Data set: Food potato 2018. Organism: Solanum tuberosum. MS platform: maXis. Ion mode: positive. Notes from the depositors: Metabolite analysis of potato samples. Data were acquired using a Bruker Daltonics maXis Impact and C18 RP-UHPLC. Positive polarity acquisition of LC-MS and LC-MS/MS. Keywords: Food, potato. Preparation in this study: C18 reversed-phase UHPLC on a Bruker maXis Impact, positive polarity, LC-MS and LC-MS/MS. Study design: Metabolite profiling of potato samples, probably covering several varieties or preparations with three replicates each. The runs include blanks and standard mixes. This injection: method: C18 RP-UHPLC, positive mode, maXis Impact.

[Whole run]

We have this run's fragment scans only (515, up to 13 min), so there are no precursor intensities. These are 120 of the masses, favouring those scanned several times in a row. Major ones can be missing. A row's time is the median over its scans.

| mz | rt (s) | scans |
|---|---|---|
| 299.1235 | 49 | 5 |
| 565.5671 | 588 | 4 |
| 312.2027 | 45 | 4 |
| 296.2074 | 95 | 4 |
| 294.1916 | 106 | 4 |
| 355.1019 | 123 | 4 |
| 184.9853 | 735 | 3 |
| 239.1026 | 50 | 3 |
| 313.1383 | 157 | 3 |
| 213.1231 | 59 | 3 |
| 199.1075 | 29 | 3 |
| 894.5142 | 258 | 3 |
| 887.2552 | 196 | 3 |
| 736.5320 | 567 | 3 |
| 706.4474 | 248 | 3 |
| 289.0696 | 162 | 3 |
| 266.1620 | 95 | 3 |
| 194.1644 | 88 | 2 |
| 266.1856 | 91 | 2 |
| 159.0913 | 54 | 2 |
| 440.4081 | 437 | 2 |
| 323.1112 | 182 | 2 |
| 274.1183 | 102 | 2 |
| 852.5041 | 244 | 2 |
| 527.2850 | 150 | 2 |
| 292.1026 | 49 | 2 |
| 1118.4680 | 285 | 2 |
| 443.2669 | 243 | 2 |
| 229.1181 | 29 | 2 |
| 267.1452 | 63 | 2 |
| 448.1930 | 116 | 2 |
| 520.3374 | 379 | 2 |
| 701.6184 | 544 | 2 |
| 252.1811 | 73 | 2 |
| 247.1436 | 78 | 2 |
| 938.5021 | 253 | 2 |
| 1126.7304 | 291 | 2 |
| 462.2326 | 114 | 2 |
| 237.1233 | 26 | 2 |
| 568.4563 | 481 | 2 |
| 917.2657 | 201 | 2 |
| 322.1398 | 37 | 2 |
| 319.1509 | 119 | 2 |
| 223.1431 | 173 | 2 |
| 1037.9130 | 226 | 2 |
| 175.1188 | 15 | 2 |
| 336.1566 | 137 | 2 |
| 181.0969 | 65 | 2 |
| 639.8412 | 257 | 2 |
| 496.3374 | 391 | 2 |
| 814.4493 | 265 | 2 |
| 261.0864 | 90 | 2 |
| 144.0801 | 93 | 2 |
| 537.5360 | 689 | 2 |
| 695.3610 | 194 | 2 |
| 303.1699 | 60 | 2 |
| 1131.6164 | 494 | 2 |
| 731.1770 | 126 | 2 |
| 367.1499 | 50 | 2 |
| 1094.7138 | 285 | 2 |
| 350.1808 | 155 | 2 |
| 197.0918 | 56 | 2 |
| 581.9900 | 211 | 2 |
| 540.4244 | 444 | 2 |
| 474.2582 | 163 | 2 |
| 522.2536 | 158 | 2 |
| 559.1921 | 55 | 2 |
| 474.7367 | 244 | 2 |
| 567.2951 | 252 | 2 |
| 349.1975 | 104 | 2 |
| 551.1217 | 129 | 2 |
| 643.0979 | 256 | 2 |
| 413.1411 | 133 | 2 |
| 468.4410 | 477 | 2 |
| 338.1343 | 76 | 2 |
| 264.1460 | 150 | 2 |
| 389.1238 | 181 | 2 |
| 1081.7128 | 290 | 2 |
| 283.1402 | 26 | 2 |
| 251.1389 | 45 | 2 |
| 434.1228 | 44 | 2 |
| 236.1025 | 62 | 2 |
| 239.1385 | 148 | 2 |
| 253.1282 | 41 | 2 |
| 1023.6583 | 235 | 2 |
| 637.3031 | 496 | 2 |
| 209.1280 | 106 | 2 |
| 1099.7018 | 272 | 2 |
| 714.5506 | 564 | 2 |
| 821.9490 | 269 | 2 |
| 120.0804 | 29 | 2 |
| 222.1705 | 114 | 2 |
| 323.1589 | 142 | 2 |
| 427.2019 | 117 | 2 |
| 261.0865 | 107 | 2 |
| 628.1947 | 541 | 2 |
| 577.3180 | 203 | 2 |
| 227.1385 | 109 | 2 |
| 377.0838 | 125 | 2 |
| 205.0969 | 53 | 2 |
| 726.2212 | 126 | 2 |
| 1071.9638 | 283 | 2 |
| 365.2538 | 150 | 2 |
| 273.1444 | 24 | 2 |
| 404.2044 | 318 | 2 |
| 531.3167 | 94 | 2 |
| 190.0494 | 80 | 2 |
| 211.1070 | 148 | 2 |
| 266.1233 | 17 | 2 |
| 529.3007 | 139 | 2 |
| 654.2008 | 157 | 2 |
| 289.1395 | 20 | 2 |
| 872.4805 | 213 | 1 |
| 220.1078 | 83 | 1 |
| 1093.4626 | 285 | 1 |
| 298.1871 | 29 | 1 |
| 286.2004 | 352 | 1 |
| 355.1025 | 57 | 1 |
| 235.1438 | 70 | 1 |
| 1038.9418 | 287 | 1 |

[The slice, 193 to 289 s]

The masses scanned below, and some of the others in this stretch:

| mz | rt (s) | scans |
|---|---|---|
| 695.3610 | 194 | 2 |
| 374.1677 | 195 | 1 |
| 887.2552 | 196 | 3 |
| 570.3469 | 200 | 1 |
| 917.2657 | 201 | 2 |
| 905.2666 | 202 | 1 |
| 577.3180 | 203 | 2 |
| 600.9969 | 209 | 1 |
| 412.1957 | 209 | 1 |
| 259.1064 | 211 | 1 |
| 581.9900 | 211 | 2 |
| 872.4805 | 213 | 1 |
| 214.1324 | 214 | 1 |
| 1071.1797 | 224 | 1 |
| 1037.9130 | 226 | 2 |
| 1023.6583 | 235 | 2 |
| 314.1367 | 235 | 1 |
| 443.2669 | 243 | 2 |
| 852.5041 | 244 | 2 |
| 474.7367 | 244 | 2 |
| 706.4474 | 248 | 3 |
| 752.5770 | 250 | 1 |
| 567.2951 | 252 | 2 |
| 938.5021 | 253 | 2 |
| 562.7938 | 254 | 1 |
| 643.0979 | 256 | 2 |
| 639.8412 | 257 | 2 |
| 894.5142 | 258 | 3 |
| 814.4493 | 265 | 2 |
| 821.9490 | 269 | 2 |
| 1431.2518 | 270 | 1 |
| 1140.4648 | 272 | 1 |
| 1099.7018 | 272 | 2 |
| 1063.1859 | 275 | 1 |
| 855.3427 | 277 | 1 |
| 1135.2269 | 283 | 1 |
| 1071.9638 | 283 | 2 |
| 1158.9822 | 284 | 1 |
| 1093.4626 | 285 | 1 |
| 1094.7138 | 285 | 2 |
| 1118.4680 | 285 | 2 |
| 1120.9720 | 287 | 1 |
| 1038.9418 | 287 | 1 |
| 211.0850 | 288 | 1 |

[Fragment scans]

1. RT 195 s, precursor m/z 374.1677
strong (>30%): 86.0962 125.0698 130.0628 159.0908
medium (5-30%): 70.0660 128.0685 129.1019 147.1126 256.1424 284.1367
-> By mass alone: 86.0962 C5H12N+, 70.0660 C4H8N+. Possible markers: 86.0962 (leucine or isoleucine immonium), 70.0660 (proline immonium). No confident formula. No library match.

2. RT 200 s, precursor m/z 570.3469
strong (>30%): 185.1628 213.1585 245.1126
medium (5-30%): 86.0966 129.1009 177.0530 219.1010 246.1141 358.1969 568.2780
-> Likely formula C27H47N5O8 ([M+H]+, ion C27H48N5O8+). Likely class: Polypeptides.
Assigned peaks:
358.1969 = C16H28N3O6+
245.1126 = C10H17N2O5+
219.1010 = C13H15O3+
213.1585 = C11H21N2O2+
177.0530 = C10H9O3+
129.1009 = C6H13N2O+
86.0966 = C5H12N+

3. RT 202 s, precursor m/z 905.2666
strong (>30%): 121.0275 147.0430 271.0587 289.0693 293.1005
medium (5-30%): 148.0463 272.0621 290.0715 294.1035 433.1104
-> Likely formula C42H48O22 ([M+H]+, ion C42H49O22+).
Assigned peaks:
433.1104 = C21H21O10+
293.1005 = C15H17O6+
289.0693 = C15H13O6+
271.0587 = C15H11O5+
147.0430 = C9H7O2+
121.0275 = C7H5O2+
Structure candidates for C42H48O22 [M+H]+, most likely first:
CC1OC(OCC2OC(OC3=C(c4ccc(O)c(O)c4)OC4=CC(O)C=C(OC5OC(CO)C(O)C(O)C5O)C4=C3)C(O)C(O)C2O)C(O)C(O)C1OC(=O)C=Cc1ccc(O)cc1 (in silico) 13%
none of these 87%

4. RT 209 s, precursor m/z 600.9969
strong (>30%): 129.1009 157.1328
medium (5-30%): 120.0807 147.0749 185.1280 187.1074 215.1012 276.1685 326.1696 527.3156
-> By mass alone: 147.0749 C5H11N2O3+, 120.0807 C8H10N+. Possible markers: 120.0807 (phenylalanine immonium). No confident formula. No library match.

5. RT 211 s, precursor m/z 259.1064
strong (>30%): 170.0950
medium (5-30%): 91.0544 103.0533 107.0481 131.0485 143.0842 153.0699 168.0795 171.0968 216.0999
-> Likely formula C14H14N2O3 ([M+H]+, ion C14H15N2O3+).
Assigned peaks:
216.0999 = C13H14NO2+
170.0950 = C12H12N+
168.0795 = C12H10N+
153.0699 = C12H9+
143.0842 = C11H11+
131.0485 = C9H7O+
107.0481 = C7H7O+
103.0533 = C8H7+
91.0544 = C7H7+
Structure candidates for C14H14N2O3 [M+H]+, most likely first:
NC(=O)c1cccn1C(Cc1ccccc1)C(=O)O (in silico) 9%
NC(=O)c1ccn(C(Cc2ccccc2)C(=O)O)c1 (in silico) 8%
none of these 83%

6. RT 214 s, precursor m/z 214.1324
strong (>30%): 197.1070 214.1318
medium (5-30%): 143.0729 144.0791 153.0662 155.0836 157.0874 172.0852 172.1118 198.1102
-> Likely formula C13H15N3 ([M+H]+, ion C13H16N3+).
Assigned peaks:
214.1318 = C13H16N3+ precursor
197.1070 = C13H13N2+
172.1118 = C12H14N+
172.0852 = C10H10N3+
155.0836 = C12H11+
144.0791 = C10H10N+

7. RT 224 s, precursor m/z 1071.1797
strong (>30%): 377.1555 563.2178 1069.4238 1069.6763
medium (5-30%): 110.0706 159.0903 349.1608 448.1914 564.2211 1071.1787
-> No confident formula. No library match.

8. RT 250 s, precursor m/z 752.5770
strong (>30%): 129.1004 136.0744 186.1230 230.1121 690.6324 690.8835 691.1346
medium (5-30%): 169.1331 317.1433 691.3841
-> No confident formula. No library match.

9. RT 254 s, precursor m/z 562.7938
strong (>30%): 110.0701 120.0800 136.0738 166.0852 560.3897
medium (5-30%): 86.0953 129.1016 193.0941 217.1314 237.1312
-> By mass alone: 120.0800 C8H10N+, 86.0953 C5H12N+. Possible markers: 120.0800 (phenylalanine immonium). No confident formula. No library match.

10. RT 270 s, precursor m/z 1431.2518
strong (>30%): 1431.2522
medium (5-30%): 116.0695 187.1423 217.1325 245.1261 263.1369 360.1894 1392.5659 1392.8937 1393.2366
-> By mass alone: 116.0695 C5H10NO2+. No confident formula. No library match.

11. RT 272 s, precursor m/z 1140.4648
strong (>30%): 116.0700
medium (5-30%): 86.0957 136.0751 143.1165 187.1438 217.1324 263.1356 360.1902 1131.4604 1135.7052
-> By mass alone: 116.0700 C5H10NO2+, 86.0957 C5H12N+. No confident formula. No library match.

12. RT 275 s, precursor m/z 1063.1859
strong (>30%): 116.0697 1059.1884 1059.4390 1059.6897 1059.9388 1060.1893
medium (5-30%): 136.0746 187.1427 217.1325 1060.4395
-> By mass alone: 116.0697 C5H10NO2+. No confident formula. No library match.

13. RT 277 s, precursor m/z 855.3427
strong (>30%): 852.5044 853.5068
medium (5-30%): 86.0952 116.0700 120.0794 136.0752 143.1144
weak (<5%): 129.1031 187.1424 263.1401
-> By mass alone: 116.0700 C5H10NO2+, 86.0952 C5H12N+. No confident formula. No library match.

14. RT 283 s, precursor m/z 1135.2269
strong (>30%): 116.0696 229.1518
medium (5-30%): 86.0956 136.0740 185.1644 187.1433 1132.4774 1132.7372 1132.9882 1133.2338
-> By mass alone: 116.0696 C5H10NO2+, 86.0956 C5H12N+. Possible markers: 86.0956 (leucine or isoleucine immonium). No confident formula. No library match.

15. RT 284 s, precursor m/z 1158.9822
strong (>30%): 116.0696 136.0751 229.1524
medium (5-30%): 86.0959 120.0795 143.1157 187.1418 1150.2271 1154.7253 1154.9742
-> By mass alone: 116.0696 C5H10NO2+, 86.0959 C5H12N+. Possible markers: 86.0959 (leucine or isoleucine immonium). No confident formula. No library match.

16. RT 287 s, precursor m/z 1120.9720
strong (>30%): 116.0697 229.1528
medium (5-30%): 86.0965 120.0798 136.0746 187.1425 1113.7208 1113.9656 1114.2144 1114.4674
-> By mass alone: 116.0697 C5H10NO2+, 86.0965 C5H12N+. Possible markers: 86.0965 (leucine or isoleucine immonium). No confident formula. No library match.

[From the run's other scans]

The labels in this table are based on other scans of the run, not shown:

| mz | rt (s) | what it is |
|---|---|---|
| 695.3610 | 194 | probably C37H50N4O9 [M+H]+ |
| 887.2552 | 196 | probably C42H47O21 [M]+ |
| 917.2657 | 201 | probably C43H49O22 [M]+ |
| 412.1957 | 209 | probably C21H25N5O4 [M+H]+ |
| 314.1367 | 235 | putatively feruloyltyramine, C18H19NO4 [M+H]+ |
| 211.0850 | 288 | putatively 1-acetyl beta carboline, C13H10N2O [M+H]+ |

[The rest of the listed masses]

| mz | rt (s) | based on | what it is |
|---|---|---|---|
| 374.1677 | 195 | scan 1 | not assigned |
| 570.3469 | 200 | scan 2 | probably C27H47N5O8 [M+H]+ |
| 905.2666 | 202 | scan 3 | probably C42H48O22 [M+H]+ |
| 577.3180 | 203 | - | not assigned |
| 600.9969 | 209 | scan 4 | not assigned |
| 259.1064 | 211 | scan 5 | probably C14H14N2O3 [M+H]+ |
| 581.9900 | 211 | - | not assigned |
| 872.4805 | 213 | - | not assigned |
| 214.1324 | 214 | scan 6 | probably C13H15N3 [M+H]+ |
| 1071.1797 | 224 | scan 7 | not assigned |
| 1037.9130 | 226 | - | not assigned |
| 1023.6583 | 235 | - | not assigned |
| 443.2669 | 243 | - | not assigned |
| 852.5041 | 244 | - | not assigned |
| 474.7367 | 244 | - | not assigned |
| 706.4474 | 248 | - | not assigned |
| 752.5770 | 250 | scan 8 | not assigned |
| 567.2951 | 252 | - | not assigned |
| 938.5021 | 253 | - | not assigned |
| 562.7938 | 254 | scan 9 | not assigned |
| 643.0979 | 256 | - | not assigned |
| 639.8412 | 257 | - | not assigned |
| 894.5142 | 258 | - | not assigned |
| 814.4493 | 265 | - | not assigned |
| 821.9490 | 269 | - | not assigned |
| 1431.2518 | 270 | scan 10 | not assigned |
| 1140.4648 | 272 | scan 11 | not assigned |
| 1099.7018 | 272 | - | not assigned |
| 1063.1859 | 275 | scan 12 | not assigned |
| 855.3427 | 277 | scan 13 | not assigned |
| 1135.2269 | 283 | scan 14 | not assigned |
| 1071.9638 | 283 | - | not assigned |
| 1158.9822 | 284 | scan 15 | not assigned |
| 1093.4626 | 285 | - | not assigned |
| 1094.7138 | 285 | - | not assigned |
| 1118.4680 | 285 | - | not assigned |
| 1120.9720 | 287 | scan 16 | not assigned |
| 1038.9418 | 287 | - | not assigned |